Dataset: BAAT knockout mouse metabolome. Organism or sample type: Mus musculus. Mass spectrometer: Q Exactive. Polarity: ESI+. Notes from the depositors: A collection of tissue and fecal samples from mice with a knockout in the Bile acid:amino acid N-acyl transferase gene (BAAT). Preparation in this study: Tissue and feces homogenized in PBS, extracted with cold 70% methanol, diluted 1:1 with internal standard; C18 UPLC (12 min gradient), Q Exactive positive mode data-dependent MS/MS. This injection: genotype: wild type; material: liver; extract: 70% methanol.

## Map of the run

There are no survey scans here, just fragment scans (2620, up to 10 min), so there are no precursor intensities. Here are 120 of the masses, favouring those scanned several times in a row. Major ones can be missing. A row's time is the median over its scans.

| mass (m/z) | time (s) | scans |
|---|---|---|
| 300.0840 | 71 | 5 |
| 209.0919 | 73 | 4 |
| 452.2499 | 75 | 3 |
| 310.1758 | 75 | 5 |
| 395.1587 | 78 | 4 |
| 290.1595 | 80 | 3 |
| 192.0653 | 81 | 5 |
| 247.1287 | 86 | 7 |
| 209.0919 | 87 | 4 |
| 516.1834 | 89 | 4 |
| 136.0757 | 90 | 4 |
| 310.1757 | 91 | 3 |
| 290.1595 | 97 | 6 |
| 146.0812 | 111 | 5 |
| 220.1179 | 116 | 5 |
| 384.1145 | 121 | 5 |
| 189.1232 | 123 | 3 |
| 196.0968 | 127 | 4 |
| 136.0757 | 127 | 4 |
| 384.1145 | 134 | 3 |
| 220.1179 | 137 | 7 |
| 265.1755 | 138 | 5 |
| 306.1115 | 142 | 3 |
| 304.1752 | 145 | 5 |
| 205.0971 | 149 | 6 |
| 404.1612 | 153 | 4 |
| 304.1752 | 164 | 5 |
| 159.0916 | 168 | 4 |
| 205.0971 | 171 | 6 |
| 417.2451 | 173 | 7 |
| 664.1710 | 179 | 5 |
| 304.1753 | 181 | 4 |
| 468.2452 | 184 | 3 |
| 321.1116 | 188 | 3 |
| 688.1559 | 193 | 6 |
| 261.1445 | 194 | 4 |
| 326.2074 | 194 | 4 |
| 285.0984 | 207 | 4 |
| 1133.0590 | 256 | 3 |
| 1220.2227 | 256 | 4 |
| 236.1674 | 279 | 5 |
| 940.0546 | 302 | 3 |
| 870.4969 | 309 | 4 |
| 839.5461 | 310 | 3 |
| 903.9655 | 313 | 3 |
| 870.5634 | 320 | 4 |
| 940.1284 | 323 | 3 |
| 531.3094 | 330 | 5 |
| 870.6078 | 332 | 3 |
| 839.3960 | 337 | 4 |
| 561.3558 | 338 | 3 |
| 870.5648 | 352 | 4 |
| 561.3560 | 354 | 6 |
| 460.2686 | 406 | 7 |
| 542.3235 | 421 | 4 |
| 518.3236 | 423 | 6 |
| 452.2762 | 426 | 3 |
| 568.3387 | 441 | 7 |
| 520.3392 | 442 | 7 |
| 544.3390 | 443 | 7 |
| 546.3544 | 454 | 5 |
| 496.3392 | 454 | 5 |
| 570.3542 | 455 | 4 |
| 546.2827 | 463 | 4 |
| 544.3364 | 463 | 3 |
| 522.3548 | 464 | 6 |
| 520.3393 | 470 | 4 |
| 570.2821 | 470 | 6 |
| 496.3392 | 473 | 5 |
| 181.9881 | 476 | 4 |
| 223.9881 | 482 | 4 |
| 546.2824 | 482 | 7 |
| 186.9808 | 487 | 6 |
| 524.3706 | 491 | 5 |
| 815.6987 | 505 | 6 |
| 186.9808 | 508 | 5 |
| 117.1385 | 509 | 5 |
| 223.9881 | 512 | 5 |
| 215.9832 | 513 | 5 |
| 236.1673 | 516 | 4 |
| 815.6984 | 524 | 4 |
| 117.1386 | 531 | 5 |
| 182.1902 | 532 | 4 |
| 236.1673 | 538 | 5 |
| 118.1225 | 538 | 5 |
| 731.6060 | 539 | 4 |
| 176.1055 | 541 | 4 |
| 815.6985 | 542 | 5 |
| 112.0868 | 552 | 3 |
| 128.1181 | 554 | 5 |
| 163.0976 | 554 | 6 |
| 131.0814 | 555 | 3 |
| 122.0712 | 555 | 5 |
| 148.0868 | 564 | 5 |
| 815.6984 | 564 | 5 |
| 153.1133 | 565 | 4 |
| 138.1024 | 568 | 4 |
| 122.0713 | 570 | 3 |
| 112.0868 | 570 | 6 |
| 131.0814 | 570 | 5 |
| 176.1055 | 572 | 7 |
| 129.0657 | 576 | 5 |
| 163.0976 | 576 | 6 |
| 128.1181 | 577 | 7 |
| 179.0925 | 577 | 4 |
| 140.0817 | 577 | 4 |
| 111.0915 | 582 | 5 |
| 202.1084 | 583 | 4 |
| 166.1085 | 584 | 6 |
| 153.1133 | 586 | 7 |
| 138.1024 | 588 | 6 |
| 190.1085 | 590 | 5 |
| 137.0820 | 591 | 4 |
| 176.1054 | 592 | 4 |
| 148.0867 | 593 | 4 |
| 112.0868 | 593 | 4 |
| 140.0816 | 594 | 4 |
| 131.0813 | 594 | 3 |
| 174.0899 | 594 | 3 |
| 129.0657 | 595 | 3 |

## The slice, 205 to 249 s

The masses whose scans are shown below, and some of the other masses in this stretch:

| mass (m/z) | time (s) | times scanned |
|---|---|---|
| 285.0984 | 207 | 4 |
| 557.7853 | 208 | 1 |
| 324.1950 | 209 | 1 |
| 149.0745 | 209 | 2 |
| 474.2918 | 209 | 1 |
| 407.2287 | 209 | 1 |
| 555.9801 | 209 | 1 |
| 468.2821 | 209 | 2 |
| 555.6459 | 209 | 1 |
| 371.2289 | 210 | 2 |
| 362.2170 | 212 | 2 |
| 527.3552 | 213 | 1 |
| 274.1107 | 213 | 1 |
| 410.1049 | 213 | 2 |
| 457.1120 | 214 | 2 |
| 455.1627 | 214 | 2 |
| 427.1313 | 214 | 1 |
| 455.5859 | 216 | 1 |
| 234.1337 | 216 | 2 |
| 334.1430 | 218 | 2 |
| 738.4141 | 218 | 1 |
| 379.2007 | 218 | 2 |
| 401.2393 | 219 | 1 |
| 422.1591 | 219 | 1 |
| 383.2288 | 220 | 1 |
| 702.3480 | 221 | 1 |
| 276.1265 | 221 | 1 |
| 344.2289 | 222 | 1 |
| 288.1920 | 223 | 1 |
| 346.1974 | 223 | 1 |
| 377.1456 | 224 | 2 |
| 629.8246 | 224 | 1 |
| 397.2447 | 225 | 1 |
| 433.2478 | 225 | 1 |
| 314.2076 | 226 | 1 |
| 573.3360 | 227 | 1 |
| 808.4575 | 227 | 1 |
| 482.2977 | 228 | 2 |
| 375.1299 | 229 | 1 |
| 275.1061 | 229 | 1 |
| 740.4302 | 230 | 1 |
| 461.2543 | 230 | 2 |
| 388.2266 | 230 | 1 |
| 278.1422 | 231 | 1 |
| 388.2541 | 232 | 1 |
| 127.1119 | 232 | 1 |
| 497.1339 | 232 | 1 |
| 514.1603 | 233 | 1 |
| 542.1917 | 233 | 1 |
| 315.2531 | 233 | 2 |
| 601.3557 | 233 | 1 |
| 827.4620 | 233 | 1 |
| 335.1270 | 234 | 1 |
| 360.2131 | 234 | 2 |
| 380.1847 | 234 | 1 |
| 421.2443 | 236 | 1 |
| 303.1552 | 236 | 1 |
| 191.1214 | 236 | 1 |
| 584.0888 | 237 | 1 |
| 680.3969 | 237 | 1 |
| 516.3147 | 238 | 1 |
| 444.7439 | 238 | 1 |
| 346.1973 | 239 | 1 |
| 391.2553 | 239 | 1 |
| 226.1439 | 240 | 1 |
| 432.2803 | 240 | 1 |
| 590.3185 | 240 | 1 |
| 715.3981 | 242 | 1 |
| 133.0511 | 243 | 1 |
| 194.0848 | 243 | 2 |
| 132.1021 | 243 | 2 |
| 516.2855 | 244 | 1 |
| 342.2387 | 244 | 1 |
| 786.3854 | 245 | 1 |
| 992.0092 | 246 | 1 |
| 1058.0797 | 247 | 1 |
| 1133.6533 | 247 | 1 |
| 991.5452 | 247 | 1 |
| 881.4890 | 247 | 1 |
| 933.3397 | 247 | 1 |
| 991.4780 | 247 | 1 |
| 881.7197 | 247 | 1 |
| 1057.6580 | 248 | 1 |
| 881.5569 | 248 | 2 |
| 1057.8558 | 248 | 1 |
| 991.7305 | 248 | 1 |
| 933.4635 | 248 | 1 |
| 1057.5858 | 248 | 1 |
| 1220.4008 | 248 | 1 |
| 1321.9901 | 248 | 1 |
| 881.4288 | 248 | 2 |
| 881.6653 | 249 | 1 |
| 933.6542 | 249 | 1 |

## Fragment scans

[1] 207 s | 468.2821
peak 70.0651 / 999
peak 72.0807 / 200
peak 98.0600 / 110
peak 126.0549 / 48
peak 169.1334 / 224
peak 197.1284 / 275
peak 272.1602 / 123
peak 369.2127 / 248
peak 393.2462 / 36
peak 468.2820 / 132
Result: C22H38N5O6+; most likely C22H37N5O6 as [M+H]+. No structure assigned. Likely class: Polypeptides.
Assigned peaks:
- m/z 70.0651 C4H8N+
- m/z 72.0807 C4H10N+
- m/z 98.0600 C5H8NO+
- m/z 126.0549 C6H8NO2+
- m/z 169.1334 C9H17N2O+
- m/z 197.1284 C10H17N2O2+
- m/z 272.1602 C12H22N3O4+
- m/z 369.2127 C17H29N4O5+
- m/z 468.2820 C22H38N5O6+ (precursor)
Candidates for C22H37N5O6 [M+H]+, with the chance of each:
- CC(C)C(N)C(=O)N1CCCC1C(=O)N1CCCC1C(=O)NC(C(=O)NCC(=O)O)C(C)C (in silico), p=0.20
- not listed, p=0.80

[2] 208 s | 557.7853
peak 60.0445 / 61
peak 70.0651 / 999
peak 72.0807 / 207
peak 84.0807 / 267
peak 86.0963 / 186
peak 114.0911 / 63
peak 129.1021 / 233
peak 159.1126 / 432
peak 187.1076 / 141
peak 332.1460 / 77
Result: Low-mass fragments fit 159.1126 C7H15N2O2+, 129.1021 C6H13N2O+, 114.0911 C6H12NO+, 86.0963 C5H12N+, 84.0807 C5H10N+, 72.0807 C4H10N+, 70.0651 C4H8N+, 60.0445 C2H6NO+.

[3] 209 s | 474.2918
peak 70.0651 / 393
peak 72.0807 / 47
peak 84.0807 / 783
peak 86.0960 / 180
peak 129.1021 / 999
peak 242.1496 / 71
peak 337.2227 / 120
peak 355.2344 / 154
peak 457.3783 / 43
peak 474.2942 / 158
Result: C21H40N5O7+; most likely C21H39N5O7 as [M+H]+. No structure assigned.
Assigned peaks:
- m/z 70.0651 C4H8N+
- m/z 72.0807 C4H10N+
- m/z 84.0807 C5H10N+
- m/z 86.0960 C5H12N+
- m/z 129.1021 C6H13N2O+
- m/z 242.1496 C11H20N3O3+
- m/z 355.2344 C17H31N4O4+
- m/z 474.2942 C21H40N5O7+ (precursor)

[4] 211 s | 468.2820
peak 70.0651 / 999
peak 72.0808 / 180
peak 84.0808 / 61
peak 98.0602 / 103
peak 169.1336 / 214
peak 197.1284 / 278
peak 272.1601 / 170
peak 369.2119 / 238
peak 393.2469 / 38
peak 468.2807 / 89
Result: C22H38N5O6+; most likely C22H37N5O6 as [M+H]+. No structure assigned.
Assigned peaks:
- m/z 70.0651 C4H8N+
- m/z 72.0808 C4H10N+
- m/z 84.0808 C5H10N+
- m/z 98.0602 C5H8NO+
- m/z 169.1336 C9H17N2O+
- m/z 197.1284 C10H17N2O2+
- m/z 272.1601 C12H22N3O4+
- m/z 369.2119 C17H29N4O5+
- m/z 468.2807 C22H38N5O6+ (precursor)
Candidates for C22H37N5O6 [M+H]+, with the chance of each:
- CC(C)C(N)C(=O)N1CCCC1C(=O)N1CCCC1C(=O)NC(C(=O)NCC(=O)O)C(C)C (in silico), p=0.20
- not listed, p=0.80

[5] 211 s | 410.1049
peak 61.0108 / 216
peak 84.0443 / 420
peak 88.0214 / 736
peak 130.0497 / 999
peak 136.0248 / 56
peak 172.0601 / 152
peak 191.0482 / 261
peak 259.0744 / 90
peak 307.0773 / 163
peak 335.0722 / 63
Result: C14H24N3O7S2+; most likely C14H23N3O7S2 as [M+H]+. No structure assigned. Likely class: Carboxylic acids and derivatives.
Assigned peaks:
- m/z 61.0108 C2H5S+
- m/z 84.0443 C4H6NO+
- m/z 88.0214 C3H6NS+
- m/z 130.0497 C5H8NO3+
- m/z 172.0601 C7H10NO4+
- m/z 259.0744 C10H15N2O4S+
- m/z 307.0773 C11H19N2O4S2+
- m/z 335.0722 C12H19N2O5S2+
Candidates for C14H23N3O7S2 [M+H]+, with the chance of each:
- CSCSCC(NC(=O)CCC(NC(C)=O)C(=O)O)C(=O)NCC(=O)O (in silico), p=0.21
- CSCSCC(NC(=O)C(CCC(=O)O)NC(C)=O)C(=O)NCC(=O)O, p=0.08
- not listed, p=0.71

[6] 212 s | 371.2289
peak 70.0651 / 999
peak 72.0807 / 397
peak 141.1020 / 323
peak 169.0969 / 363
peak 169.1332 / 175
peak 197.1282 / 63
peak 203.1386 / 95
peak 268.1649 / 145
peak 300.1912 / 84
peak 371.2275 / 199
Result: C17H31N4O5+; most likely C17H30N4O5 as [M+H]+. No structure assigned.
Assigned peaks:
- m/z 70.0651 C4H8N+
- m/z 72.0807 C4H10N+
- m/z 141.1020 C7H13N2O+
- m/z 169.0969 C8H13N2O2+
- m/z 169.1332 C9H17N2O+
- m/z 197.1282 C10H17N2O2+
- m/z 203.1386 C9H19N2O3+
- m/z 268.1649 C13H22N3O3+
- m/z 300.1912 C14H26N3O4+
- m/z 371.2275 C17H31N4O5+ (precursor)
Candidates for C17H30N4O5 [M+H]+, with the chance of each:
- COC(=O)C(C)NC(=O)C(NC(=O)C1CCCN1C(=O)C(C)N)C(C)C (in silico), p=0.13
- not listed, p=0.87

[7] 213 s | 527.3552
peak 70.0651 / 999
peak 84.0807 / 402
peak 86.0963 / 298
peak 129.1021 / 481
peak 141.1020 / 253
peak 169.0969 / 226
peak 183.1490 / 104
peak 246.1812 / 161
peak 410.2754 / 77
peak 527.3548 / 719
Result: C25H47N6O6+; most likely C25H46N6O6 as [M+H]+. No structure assigned.
Assigned peaks:
- m/z 70.0651 C4H8N+
- m/z 84.0807 C5H10N+
- m/z 86.0963 C5H12N+
- m/z 129.1021 C6H13N2O+
- m/z 141.1020 C7H13N2O+
- m/z 169.0969 C8H13N2O2+
- m/z 183.1490 C10H19N2O+
- m/z 246.1812 C11H24N3O3+
- m/z 410.2754 C20H36N5O4+
- m/z 527.3548 C25H47N6O6+ (precursor)
Candidates for C25H46N6O6 [M+H]+, with the chance of each:
- CCC(C)C(NC(=O)C1CCCN1C(=O)C(C)N)C(=O)NC(CCCCN)C(=O)NC(C(=O)O)C(C)C (in silico), p=0.16
- not listed, p=0.84

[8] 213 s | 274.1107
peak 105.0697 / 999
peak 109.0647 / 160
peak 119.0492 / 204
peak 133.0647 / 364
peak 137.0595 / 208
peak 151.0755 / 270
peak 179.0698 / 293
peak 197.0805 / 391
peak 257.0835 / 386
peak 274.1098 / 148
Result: Ion formula probably C12H20NO4S+.
Assigned peaks:
- m/z 105.0697 C8H9+
- m/z 109.0647 C7H9O+
- m/z 119.0492 C8H7O+
- m/z 133.0647 C9H9O+
- m/z 137.0595 C8H9O2+
- m/z 151.0755 C9H11O2+
- m/z 179.0698 C10H11O3+
- m/z 197.0805 C10H13O4+
- m/z 257.0835 C12H17O4S+
- m/z 274.1098 C12H20NO4S+ (precursor)

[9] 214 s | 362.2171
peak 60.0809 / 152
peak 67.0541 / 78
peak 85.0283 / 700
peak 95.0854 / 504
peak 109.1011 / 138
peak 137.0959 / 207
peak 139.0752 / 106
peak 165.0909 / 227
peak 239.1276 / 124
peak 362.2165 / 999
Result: Lipid CAR 10:1;O3 (C17H31NO7, [M+H]+); chains and positions are not fixed.
Assigned peaks:
- m/z 60.0809 C3H10N+
- m/z 67.0541 C5H7+
- m/z 85.0283 C4H5O2+
- m/z 95.0854 C7H11+
- m/z 109.1011 C8H13+
- m/z 137.0959 C9H13O+
- m/z 139.0752 C8H11O2+
- m/z 165.0909 C10H13O2+
- m/z 362.2165 C17H32NO7+ (precursor)

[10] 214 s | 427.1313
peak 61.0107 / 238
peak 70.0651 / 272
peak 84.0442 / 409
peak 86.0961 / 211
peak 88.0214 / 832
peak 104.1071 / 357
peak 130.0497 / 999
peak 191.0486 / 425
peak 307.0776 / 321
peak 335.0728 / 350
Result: Comes out with scan 5, and the two masses fit one molecule, C14H23N3O7S2, as [M+H]+ there and [M+NH4]+ here. So this ion is probably C14H27N4O7S2+.
Assigned peaks:
- m/z 61.0107 C2H5S+
- m/z 70.0651 C4H8N+
- m/z 84.0442 C4H6NO+
- m/z 86.0961 C5H12N+
- m/z 88.0214 C3H6NS+
- m/z 104.1071 C5H14NO+
- m/z 130.0497 C5H8NO3+
- m/z 307.0776 C11H19N2O4S2+
- m/z 335.0728 C12H19N2O5S2+

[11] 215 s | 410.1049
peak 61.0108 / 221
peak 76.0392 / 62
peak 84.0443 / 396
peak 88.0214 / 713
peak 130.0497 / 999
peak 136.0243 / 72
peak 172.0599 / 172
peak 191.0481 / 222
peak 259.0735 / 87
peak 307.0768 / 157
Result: C14H24N3O7S2+; most likely C14H23N3O7S2 as [M+H]+. No structure assigned.
Assigned peaks:
- m/z 61.0108 C2H5S+
- m/z 76.0392 C2H6NO2+
- m/z 84.0443 C4H6NO+
- m/z 88.0214 C3H6NS+
- m/z 130.0497 C5H8NO3+
- m/z 172.0599 C7H10NO4+
- m/z 259.0735 C10H15N2O4S+
- m/z 307.0768 C11H19N2O4S2+
Candidates for C14H23N3O7S2 [M+H]+, with the chance of each:
- CSCSCC(NC(=O)CCC(NC(C)=O)C(=O)O)C(=O)NCC(=O)O (in silico), p=0.21
- CSCSCC(NC(=O)C(CCC(=O)O)NC(C)=O)C(=O)NCC(=O)O, p=0.08
- not listed, p=0.71

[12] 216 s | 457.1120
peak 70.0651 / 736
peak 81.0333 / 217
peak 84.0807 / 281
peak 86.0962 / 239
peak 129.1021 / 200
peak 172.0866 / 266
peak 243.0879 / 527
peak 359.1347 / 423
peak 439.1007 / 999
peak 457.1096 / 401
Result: Level 3: C17H21N4O9P | [M+H]+ | flavin mononucleotide or isomer | Cc1cc2nc3c(=O)[nH]c(=O)nc-3n(CC(O)C(O)C(O)COP(=O)(O)O)c2cc1C.
Assigned peaks:
- m/z 70.0651 C4H8N+
- m/z 81.0333 C5H5O+
- m/z 84.0807 C5H10N+
- m/z 172.0866 C10H10N3+
- m/z 243.0879 C12H11N4O2+
- m/z 359.1347 C17H19N4O5+
- m/z 439.1007 C17H20N4O8P+
- m/z 457.1096 C17H22N4O9P+ (precursor)

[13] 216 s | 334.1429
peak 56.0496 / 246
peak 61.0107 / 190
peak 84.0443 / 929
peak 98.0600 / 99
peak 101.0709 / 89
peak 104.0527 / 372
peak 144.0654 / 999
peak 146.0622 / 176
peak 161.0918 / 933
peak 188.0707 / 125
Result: C13H24N3O5S+; most likely C13H23N3O5S as [M+H]+. No structure assigned. Likely class: Carboxylic acids and derivatives.
Assigned peaks:
- m/z 56.0496 C3H6N+
- m/z 61.0107 C2H5S+
- m/z 84.0443 C4H6NO+
- m/z 98.0600 C5H8NO+
- m/z 101.0709 C4H9N2O+
- m/z 104.0527 C4H10NS+
- m/z 144.0654 C6H10NO3+
- m/z 161.0918 C6H13N2O3+
- m/z 188.0707 C11H10NO2+
Candidates for C13H23N3O5S [M+H]+, with the chance of each:
- COC(=O)C(CCC(N)=O)NC(=O)C(CCSC)NC(C)=O (in silico), p=0.22
- not listed, p=0.78

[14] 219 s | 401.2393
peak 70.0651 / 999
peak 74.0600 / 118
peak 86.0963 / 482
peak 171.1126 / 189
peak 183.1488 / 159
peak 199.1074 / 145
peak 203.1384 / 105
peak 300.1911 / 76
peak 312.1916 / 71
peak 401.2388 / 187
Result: C18H33N4O6+; most likely C18H32N4O6 as [M+H]+. No structure assigned.
Assigned peaks:
- m/z 70.0651 C4H8N+
- m/z 74.0600 C3H8NO+
- m/z 86.0963 C5H12N+
- m/z 171.1126 C8H15N2O2+
- m/z 183.1488 C10H19N2O+
- m/z 199.1074 C9H15N2O3+
- m/z 203.1384 C9H19N2O3+
- m/z 300.1911 C14H26N3O4+
- m/z 312.1916 C15H26N3O4+
- m/z 401.2388 C18H33N4O6+ (precursor)
Candidates for C18H32N4O6 [M+H]+, with the chance of each:
- CC(C)CC(NC(=O)C1CCCN1C(=O)C(N)C(C)O)C(=O)NC(C)C(=O)O (in silico), p=0.07
- CCC(C)C(NC(=O)C1CCCN1C(=O)C(N)C(C)O)C(=O)NC(C)C(=O)O (in silico), p=0.07
- not listed, p=0.86

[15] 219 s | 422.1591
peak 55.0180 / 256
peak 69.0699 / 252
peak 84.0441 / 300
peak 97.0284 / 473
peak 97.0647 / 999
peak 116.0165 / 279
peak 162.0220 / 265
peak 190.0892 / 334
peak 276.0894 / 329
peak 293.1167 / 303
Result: C16H28N3O8S+; most likely C16H27N3O8S as [M+H]+. No structure assigned.
Assigned peaks:
- m/z 55.0180 C3H3O+
- m/z 69.0699 C5H9+
- m/z 84.0441 C4H6NO+
- m/z 97.0284 C5H5O2+
- m/z 97.0647 C6H9O+
- m/z 116.0165 C4H6NOS+
- m/z 162.0220 C5H8NO3S+
- m/z 190.0892 C8H16NO2S+
- m/z 276.0894 C11H18NO5S+
- m/z 293.1167 C11H21N2O5S+
Candidates for C16H27N3O8S [M+H]+, with the chance of each:
- CCCC(CC(=O)O)SCC(NC(=O)CCC(N)C(=O)O)C(=O)NCC(=O)O (in silico), p=0.11
- CCC(O)C(CC=O)SCC(NC(=O)CCC(N)C(=O)O)C(=O)NCC(=O)O (in silico), p=0.03
- not listed, p=0.86

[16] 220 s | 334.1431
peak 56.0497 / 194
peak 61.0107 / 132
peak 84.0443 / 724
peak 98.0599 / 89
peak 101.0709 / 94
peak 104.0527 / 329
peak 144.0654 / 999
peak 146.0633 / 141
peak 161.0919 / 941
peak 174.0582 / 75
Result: C13H24N3O5S+; most likely C13H23N3O5S as [M+H]+. No structure assigned.
Assigned peaks:
- m/z 56.0497 C3H6N+
- m/z 61.0107 C2H5S+
- m/z 84.0443 C4H6NO+
- m/z 98.0599 C5H8NO+
- m/z 101.0709 C4H9N2O+
- m/z 104.0527 C4H10NS+
- m/z 144.0654 C6H10NO3+
- m/z 146.0633 C6H12NOS+
- m/z 161.0919 C6H13N2O3+
- m/z 174.0582 C7H12NO2S+
Candidates for C13H23N3O5S [M+H]+, with the chance of each:
- COC(=O)C(CCC(N)=O)NC(=O)C(CCSC)NC(C)=O (in silico), p=0.22
- not listed, p=0.78

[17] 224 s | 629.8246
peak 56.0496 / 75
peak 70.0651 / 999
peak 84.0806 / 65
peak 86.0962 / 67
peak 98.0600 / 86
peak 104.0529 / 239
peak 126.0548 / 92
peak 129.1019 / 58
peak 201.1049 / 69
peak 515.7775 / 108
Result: Low-mass fragments fit 129.1019 C6H13N2O+, 126.0548 C6H8NO2+, 98.0600 C5H8NO+, 86.0962 C5H12N+, 84.0806 C5H10N+, 70.0651 C4H8N+, 56.0496 C3H6N+.

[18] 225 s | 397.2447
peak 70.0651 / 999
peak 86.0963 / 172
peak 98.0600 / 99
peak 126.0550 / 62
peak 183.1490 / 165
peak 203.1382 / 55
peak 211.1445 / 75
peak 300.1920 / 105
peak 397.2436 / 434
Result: C19H33N4O5+; most likely C19H32N4O5 as [M+H]+. No structure assigned. Likely class: Polypeptides.
Assigned peaks:
- m/z 70.0651 C4H8N+
- m/z 86.0963 C5H12N+
- m/z 98.0600 C5H8NO+
- m/z 126.0550 C6H8NO2+
- m/z 183.1490 C10H19N2O+
- m/z 203.1382 C9H19N2O3+
- m/z 211.1445 C11H19N2O2+
- m/z 300.1920 C14H26N3O4+
- m/z 397.2436 C19H33N4O5+ (precursor)
Candidates for C19H32N4O5 [M+H]+, with the chance of each:
- CC(C)CC(NC(=O)C1CCCN1C(=O)C1CCCN1)C(=O)NC(C)C(=O)O (in silico), p=0.17
- CCC(C)C(NC(=O)C1CCCN1C(=O)C1CCCN1)C(=O)NC(C)C(=O)O (in silico), p=0.04
- not listed, p=0.79

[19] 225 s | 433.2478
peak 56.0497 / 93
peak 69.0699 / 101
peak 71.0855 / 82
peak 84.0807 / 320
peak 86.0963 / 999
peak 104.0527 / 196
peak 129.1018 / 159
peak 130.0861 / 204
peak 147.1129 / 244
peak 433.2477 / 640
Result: C19H37N4O5S+; most likely C19H36N4O5S as [M+H]+. No structure assigned.
Assigned peaks:
- m/z 56.0497 C3H6N+
- m/z 69.0699 C5H9+
- m/z 71.0855 C5H11+
- m/z 84.0807 C5H10N+
- m/z 86.0963 C5H12N+
- m/z 104.0527 C4H10NS+
- m/z 129.1018 C6H13N2O+
- m/z 130.0861 C6H12NO2+
- m/z 147.1129 C6H15N2O2+
- m/z 433.2477 C19H37N4O5S+ (precursor)

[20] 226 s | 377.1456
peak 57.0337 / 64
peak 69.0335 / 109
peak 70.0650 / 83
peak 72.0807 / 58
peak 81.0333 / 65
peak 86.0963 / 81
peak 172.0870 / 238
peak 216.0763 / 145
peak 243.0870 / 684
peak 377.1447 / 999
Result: C17H20N4O6, seen as [M+H]+. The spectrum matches Riboflavin, Cc1cc2nc3c(=O)[nH]c(=O)nc-3n(CC(O)C(O)C(O)CO)c2cc1C (MSI level 2).
Assigned peaks:
- m/z 57.0337 C3H5O+
- m/z 69.0335 C4H5O+
- m/z 81.0333 C5H5O+
- m/z 172.0870 C10H10N3+
- m/z 216.0763 C11H10N3O2+
- m/z 377.1447 C17H21N4O6+ (precursor)

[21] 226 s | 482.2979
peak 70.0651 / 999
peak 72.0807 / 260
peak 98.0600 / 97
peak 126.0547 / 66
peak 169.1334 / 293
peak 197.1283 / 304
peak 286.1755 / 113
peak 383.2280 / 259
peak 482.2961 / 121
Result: C23H40N5O6+; most likely C23H39N5O6 as [M+H]+. No structure assigned. Likely class: Polypeptides.
Assigned peaks:
- m/z 70.0651 C4H8N+
- m/z 72.0807 C4H10N+
- m/z 98.0600 C5H8NO+
- m/z 126.0547 C6H8NO2+
- m/z 169.1334 C9H17N2O+
- m/z 197.1283 C10H17N2O2+
- m/z 286.1755 C13H24N3O4+
- m/z 383.2280 C18H31N4O5+
- m/z 482.2961 C23H40N5O6+ (precursor)
Candidates for C23H39N5O6 [M+H]+, with the chance of each:
- CC(NC(=O)C(NC(=O)C1CCCN1C(=O)C1CCCN1C(=O)C(N)C(C)C)C(C)C)C(=O)O (in silico), p=0.23
- not listed, p=0.77

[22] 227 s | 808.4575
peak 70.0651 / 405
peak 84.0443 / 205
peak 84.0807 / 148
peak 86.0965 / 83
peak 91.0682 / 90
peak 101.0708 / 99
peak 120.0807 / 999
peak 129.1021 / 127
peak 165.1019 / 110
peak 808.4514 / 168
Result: Low-mass fragments fit 165.1019 C9H13N2O+, 129.1021 C6H13N2O+, 120.0807 C8H10N+, 101.0708 C4H9N2O+, 86.0965 C5H12N+, 84.0807 C5H10N+, 84.0443 C4H6NO+, 70.0651 C4H8N+.

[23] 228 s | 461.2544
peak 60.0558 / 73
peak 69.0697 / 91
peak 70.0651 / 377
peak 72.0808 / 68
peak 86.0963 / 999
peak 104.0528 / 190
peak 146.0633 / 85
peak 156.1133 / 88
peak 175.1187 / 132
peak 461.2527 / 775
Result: Composition C19H37N6O5S+; not identified further.
Assigned peaks:
- m/z 69.0697 C5H9+
- m/z 70.0651 C4H8N+
- m/z 72.0808 C4H10N+
- m/z 86.0963 C5H12N+
- m/z 104.0528 C4H10NS+
- m/z 146.0633 C6H12NOS+
- m/z 156.1133 C7H14N3O+
- m/z 175.1187 C6H15N4O2+
- m/z 461.2527 C19H37N6O5S+ (precursor)

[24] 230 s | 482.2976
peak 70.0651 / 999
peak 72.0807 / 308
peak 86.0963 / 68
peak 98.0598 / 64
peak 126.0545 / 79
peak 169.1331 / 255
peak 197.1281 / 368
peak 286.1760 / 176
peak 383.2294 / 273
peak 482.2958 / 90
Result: C23H40N5O6+; most likely C23H39N5O6 as [M+H]+. No structure assigned. Likely class: Polypeptides.
Assigned peaks:
- m/z 70.0651 C4H8N+
- m/z 72.0807 C4H10N+
- m/z 86.0963 C5H12N+
- m/z 98.0598 C5H8NO+
- m/z 126.0545 C6H8NO2+
- m/z 169.1331 C9H17N2O+
- m/z 197.1281 C10H17N2O2+
- m/z 286.1760 C13H24N3O4+
- m/z 383.2294 C18H31N4O5+
- m/z 482.2958 C23H40N5O6+ (precursor)
Candidates for C23H39N5O6 [M+H]+, with the chance of each:
- CC(NC(=O)C(NC(=O)C1CCCN1C(=O)C1CCCN1C(=O)C(N)C(C)C)C(C)C)C(=O)O (in silico), p=0.23
- not listed, p=0.77

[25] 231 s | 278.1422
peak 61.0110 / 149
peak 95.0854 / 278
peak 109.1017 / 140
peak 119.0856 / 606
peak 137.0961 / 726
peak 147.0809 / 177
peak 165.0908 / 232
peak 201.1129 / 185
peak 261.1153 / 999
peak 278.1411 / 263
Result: C12H24NO4S+; most likely C12H20O4S as [M+NH4]+. No structure assigned.
Assigned peaks:
- m/z 61.0110 C2H5S+
- m/z 95.0854 C7H11+
- m/z 109.1017 C8H13+
- m/z 119.0856 C9H11+
- m/z 137.0961 C9H13O+
- m/z 147.0809 C10H11O+
- m/z 165.0908 C10H13O2+
- m/z 201.1129 C10H17O4+
- m/z 261.1153 C12H21O4S+
- m/z 278.1411 C12H24NO4S+ (precursor)

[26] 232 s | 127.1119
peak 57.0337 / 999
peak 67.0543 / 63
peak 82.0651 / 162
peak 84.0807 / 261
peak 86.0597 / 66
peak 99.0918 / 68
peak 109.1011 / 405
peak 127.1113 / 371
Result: Mass differences fit H2O to 109.1011. Low-mass fragments fit 109.1011 C8H13+, 99.0918 C5H11N2+, 84.0807 C5H10N+, 82.0651 C5H8N+, 67.0543 C5H7+, 57.0337 C3H5O+.

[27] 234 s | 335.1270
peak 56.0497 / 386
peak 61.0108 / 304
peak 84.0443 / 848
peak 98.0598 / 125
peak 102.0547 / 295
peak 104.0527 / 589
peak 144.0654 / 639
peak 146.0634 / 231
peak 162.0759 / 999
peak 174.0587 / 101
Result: C13H23N2O6S+; most likely C13H22N2O6S as [M+H]+. No structure assigned.
Assigned peaks:
- m/z 56.0497 C3H6N+
- m/z 61.0108 C2H5S+
- m/z 84.0443 C4H6NO+
- m/z 98.0598 C5H8NO+
- m/z 102.0547 C4H8NO2+
- m/z 104.0527 C4H10NS+
- m/z 144.0654 C6H10NO3+
- m/z 146.0634 C6H12NOS+
- m/z 162.0759 C6H12NO4+
- m/z 174.0587 C7H12NO2S+
Candidates for C13H22N2O6S [M+H]+, with the chance of each:
- COC(=O)C(CCC(=O)O)NC(=O)C(CCSC)NC(C)=O (in silico), p=0.20
- not listed, p=0.80

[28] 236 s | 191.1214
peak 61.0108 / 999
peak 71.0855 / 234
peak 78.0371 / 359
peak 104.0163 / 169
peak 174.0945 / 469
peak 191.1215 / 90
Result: C8H19N2OS+; most likely C8H18N2OS as [M+H]+. No structure assigned.
Assigned peaks:
- m/z 61.0108 C2H5S+
- m/z 71.0855 C5H11+
- m/z 78.0371 C2H8NS+
- m/z 104.0163 C3H6NOS+
- m/z 174.0945 C8H16NOS+
- m/z 191.1215 C8H19N2OS+ (precursor)

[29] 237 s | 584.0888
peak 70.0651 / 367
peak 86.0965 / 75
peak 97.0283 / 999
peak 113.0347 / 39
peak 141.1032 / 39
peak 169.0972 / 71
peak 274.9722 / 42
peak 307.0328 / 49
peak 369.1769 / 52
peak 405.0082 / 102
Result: Tentatively Uridine diphosphate glucose, O=c1nc(O)ccn1C1OC(COP(=O)(O)OP(=O)(O)OC2OC(CO)C(O)C(O)C2O)C(O)C1O or a related isomer (C15H24N2O17P2, [M+NH4]+). Likely class: Pyrimidine nucleotides.
Assigned peaks:
- m/z 70.0651 C4H8N+
- m/z 86.0965 C5H12N+
- m/z 97.0283 C5H5O2+
- m/z 169.0972 C8H13N2O2+
- m/z 405.0082 C9H15N2O12P2+

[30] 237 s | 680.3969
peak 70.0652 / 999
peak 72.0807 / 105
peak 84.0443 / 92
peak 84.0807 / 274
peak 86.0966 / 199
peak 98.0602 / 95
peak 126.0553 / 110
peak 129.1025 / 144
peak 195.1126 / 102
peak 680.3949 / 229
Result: Ion formula probably C32H54N7O9+. Another ion of the same compound would help confirm this.
Assigned peaks:
- m/z 70.0652 C4H8N+
- m/z 72.0807 C4H10N+
- m/z 84.0443 C4H6NO+
- m/z 84.0807 C5H10N+
- m/z 86.0966 C5H12N+
- m/z 98.0602 C5H8NO+
- m/z 126.0553 C6H8NO2+
- m/z 129.1025 C6H13N2O+
- m/z 195.1126 C10H15N2O2+
- m/z 680.3949 C32H54N7O9+ (precursor)

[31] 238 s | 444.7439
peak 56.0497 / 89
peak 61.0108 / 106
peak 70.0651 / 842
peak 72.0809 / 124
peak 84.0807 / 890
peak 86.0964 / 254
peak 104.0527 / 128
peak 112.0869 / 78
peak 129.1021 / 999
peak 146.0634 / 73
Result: Low-mass fragments fit 129.1021 C6H13N2O+, 112.0869 C5H10N3+, 86.0964 C5H12N+, 84.0807 C5H10N+, 72.0809 C4H10N+, 70.0651 C4H8N+, 56.0497 C3H6N+.

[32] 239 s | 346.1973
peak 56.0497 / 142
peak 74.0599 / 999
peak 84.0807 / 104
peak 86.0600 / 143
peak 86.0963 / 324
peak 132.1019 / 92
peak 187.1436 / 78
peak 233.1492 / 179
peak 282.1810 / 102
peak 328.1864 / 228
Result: C15H28N3O6+; most likely C15H27N3O6 as [M+H]+. No structure assigned. Likely class: Carboxylic acids and derivatives.
Assigned peaks:
- m/z 56.0497 C3H6N+
- m/z 74.0599 C3H8NO+
- m/z 84.0807 C5H10N+
- m/z 86.0600 C4H8NO+
- m/z 86.0963 C5H12N+
- m/z 132.1019 C6H14NO2+
- m/z 187.1436 C9H19N2O2+
- m/z 233.1492 C10H21N2O4+
- m/z 282.1810 C14H24N3O3+
- m/z 328.1864 C15H26N3O5+

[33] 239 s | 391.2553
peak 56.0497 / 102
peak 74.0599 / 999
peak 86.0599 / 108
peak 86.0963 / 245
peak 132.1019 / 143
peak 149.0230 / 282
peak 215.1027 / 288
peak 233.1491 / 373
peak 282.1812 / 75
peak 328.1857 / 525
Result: Ion formula probably C17H35N4O6+. Another ion of the same compound would help confirm this.
Assigned peaks:
- m/z 56.0497 C3H6N+
- m/z 74.0599 C3H8NO+
- m/z 86.0599 C4H8NO+
- m/z 86.0963 C5H12N+
- m/z 132.1019 C6H14NO2+
- m/z 149.0230 C8H5O3+
- m/z 215.1027 C9H15N2O4+
- m/z 233.1491 C10H21N2O4+
- m/z 282.1812 C14H24N3O3+
- m/z 328.1857 C15H26N3O5+

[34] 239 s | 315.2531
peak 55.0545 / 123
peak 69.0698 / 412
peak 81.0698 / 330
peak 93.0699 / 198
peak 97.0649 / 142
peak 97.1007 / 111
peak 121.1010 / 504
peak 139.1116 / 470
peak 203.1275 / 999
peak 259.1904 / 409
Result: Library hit: Dibutyl sebacate; C18H34O4; [M+H]+; C(CCCCCCC(=O)OCCCC)CC(=O)OCCCC. No standard was run, so an isomer is possible.
Assigned peaks:
- m/z 55.0545 C4H7+
- m/z 69.0698 C5H9+
- m/z 81.0698 C6H9+
- m/z 93.0699 C7H9+
- m/z 97.0649 C6H9O+
- m/z 97.1007 C7H13+
- m/z 121.1010 C9H13+
- m/z 139.1116 C9H15O+
- m/z 203.1275 C10H19O4+
- m/z 259.1904 C14H27O4+ from *OC(=O)CCCCCCCCC(=O)OCCCC

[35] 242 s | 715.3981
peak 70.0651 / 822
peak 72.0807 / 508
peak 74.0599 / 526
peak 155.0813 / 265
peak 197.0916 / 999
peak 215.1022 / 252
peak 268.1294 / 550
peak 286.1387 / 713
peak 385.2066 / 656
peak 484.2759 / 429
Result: Ion formula probably C31H55N8O11+. Another ion of the same compound would help confirm this.
Assigned peaks:
- m/z 70.0651 C4H8N+
- m/z 72.0807 C4H10N+
- m/z 74.0599 C3H8NO+
- m/z 155.0813 C7H11N2O2+
- m/z 197.0916 C9H13N2O3+
- m/z 215.1022 C9H15N2O4+
- m/z 286.1387 C12H20N3O5+

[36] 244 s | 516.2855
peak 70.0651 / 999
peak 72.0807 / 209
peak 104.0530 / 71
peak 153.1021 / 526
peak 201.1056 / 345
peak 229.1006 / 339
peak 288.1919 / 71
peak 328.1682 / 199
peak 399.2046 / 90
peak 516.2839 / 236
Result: C23H42N5O6S+; most likely C23H41N5O6S as [M+H]+. No structure assigned.
Assigned peaks:
- m/z 70.0651 C4H8N+
- m/z 72.0807 C4H10N+
- m/z 104.0530 C4H10NS+
- m/z 153.1021 C8H13N2O+
- m/z 201.1056 C9H17N2OS+
- m/z 288.1919 C13H26N3O4+
- m/z 328.1682 C15H26N3O3S+
- m/z 399.2046 C18H31N4O4S+
- m/z 516.2839 C23H42N5O6S+ (precursor)
Candidates for C23H41N5O6S [M+H]+, with the chance of each:
- CSCCC(NC(=O)C1CCCN1)C(=O)NC(CC(C)C)C(=O)NCC(=O)NC(C(=O)O)C(C)C (in silico), p=0.13
- CCC(C)C(NC(=O)C(CCSC)NC(=O)C1CCCN1)C(=O)NCC(=O)NC(C(=O)O)C(C)C (in silico), p=0.03
- not listed, p=0.84

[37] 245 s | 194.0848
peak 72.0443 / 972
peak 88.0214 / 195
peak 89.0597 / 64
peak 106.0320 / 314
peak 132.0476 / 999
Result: C7H16NO3S+; most likely C7H15NO3S as [M+H]+. No structure assigned.
Assigned peaks:
- m/z 72.0443 C3H6NO+
- m/z 88.0214 C3H6NS+
- m/z 89.0597 C4H9O2+
- m/z 106.0320 C3H8NOS+
- m/z 132.0476 C5H10NOS+
Candidates for C7H15NO3S [M+H]+, with the chance of each:
- CN(C)C(=S)OCCOCCO (in silico), p=0.10
- CC(OCCO)SC(=O)N(C)C (in silico), p=0.03
- not listed, p=0.87

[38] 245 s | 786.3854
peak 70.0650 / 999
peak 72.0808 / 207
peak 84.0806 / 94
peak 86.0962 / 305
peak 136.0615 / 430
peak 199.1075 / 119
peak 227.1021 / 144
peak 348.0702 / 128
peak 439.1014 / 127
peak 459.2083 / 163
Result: Low-mass fragments fit 136.0615 C5H6N5+, 86.0962 C5H12N+, 84.0806 C5H10N+, 72.0808 C4H10N+, 70.0650 C4H8N+.

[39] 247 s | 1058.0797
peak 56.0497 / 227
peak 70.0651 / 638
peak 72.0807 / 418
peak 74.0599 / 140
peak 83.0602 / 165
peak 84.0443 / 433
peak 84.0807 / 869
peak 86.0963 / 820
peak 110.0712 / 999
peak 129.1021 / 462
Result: Low-mass fragments fit 129.1021 C6H13N2O+, 110.0712 C5H8N3+, 86.0963 C5H12N+, 84.0807 C5H10N+, 84.0443 C4H6NO+, 83.0602 C4H7N2+, 74.0599 C3H8NO+, 72.0807 C4H10N+, 70.0651 C4H8N+, 56.0497 C3H6N+.

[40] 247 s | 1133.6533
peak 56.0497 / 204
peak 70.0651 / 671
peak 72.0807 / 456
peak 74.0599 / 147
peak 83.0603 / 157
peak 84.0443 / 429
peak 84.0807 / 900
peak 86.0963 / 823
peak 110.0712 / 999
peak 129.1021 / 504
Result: Low-mass fragments fit 129.1021 C6H13N2O+, 110.0712 C5H8N3+, 86.0963 C5H12N+, 84.0807 C5H10N+, 84.0443 C4H6NO+, 83.0603 C4H7N2+, 74.0599 C3H8NO+, 72.0807 C4H10N+, 70.0651 C4H8N+, 56.0497 C3H6N+.

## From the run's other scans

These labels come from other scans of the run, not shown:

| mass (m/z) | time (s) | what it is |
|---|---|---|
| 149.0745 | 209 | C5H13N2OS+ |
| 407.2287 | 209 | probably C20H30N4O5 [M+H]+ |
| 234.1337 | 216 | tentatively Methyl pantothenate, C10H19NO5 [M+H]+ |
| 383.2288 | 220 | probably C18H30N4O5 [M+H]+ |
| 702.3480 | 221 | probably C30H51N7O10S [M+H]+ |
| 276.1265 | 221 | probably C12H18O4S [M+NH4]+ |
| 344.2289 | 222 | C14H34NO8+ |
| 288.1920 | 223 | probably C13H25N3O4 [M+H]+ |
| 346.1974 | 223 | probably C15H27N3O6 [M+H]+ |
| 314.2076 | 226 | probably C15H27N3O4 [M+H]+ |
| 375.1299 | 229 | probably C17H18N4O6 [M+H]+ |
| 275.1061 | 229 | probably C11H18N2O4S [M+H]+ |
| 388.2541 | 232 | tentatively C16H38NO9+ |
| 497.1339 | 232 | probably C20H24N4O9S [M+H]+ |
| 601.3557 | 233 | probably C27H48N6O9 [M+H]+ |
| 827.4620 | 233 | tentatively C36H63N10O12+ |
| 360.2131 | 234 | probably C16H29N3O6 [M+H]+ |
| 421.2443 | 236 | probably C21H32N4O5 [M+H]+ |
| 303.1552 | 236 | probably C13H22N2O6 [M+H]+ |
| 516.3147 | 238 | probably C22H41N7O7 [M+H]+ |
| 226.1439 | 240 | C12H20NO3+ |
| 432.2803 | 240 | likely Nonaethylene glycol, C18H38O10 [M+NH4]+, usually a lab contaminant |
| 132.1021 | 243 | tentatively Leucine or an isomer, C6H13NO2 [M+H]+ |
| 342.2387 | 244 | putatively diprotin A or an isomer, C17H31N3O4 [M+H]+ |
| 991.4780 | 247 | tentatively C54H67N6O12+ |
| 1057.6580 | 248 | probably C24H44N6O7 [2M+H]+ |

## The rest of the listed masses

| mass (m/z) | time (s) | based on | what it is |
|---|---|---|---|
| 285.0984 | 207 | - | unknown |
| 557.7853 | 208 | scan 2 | unknown |
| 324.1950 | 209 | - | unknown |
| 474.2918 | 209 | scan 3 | probably C21H39N5O7 [M+H]+ |
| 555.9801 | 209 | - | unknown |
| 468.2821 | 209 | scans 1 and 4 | probably C22H37N5O6 [M+H]+ |
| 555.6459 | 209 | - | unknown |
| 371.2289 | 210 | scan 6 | probably C17H30N4O5 [M+H]+ |
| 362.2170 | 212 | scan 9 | CAR 10:1;O3, C17H31NO7 [M+H]+ |
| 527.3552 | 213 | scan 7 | probably C25H46N6O6 [M+H]+ |
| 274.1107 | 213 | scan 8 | tentatively C12H20NO4S+ |
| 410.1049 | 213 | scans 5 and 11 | probably C14H23N3O7S2 [M+H]+ |
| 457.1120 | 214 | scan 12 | tentatively flavin mononucleotide or an isomer, C17H21N4O9P [M+H]+ |
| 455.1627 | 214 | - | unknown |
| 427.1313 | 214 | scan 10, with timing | probably [M+NH4]+ of the molecule that gives 410.1049 (C14H23N3O7S2) |
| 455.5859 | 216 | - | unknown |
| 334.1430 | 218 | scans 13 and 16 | probably C13H23N3O5S [M+H]+ |
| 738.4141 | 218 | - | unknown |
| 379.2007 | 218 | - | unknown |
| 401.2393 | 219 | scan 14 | probably C18H32N4O6 [M+H]+ |
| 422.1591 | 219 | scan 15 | probably C16H27N3O8S [M+H]+ |
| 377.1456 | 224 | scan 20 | putatively Riboflavin, C17H20N4O6 [M+H]+ |
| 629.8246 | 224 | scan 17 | unknown |
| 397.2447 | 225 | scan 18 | probably C19H32N4O5 [M+H]+ |
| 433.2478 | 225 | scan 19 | probably C19H36N4O5S [M+H]+ |
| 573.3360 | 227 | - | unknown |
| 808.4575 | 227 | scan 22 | unknown |
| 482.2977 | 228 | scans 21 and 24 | probably C23H39N5O6 [M+H]+ |
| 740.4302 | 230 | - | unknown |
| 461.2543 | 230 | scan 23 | C19H37N6O5S+ |
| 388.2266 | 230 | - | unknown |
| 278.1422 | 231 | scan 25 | probably C12H20O4S [M+NH4]+ |
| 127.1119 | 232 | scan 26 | unknown |
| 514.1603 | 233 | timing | probably [M+NH4]+ of the molecule that gives 497.1339 (C20H24N4O9S) |
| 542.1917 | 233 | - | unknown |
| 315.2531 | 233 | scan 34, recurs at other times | putatively Dibutyl sebacate, C18H34O4 [M+H]+, usually a lab contaminant (perhaps background, or a peak's tail) |
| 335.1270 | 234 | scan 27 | probably C13H22N2O6S [M+H]+ |
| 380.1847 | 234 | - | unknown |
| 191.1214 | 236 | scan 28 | probably C8H18N2OS [M+H]+ |
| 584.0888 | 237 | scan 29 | tentatively Uridine diphosphate glucose or an isomer, C15H24N2O17P2 [M+NH4]+ |
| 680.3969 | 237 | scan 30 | tentatively C32H54N7O9+ |
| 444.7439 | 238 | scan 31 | unknown |
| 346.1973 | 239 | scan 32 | probably C15H27N3O6 [M+H]+ |
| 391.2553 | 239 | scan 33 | tentatively C17H35N4O6+ |
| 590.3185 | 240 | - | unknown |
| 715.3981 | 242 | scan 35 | tentatively C31H55N8O11+ |
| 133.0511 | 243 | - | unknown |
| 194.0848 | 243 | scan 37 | probably C7H15NO3S [M+H]+ |
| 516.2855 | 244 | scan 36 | probably C23H41N5O6S [M+H]+ |
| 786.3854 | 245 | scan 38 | unknown |
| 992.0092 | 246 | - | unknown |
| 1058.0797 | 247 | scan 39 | unknown |
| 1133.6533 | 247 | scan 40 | unknown |
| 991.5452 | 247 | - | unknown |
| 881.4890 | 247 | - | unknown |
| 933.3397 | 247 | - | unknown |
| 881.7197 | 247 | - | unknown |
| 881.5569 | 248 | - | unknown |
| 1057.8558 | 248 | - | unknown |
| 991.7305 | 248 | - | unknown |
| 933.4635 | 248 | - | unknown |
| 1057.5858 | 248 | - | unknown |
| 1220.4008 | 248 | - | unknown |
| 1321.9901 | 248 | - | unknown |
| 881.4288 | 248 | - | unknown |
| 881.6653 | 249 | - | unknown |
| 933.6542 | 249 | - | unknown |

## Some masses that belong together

- At 213 s, 2 masses probably come from one molecule, C14H23N3O7S2: 410.1049 [M+H]+ and 427.1313 [M+NH4]+.
- At 232 s, 2 masses probably come from one molecule, C20H24N4O9S: 497.1339 [M+H]+ and 514.1603 [M+NH4]+.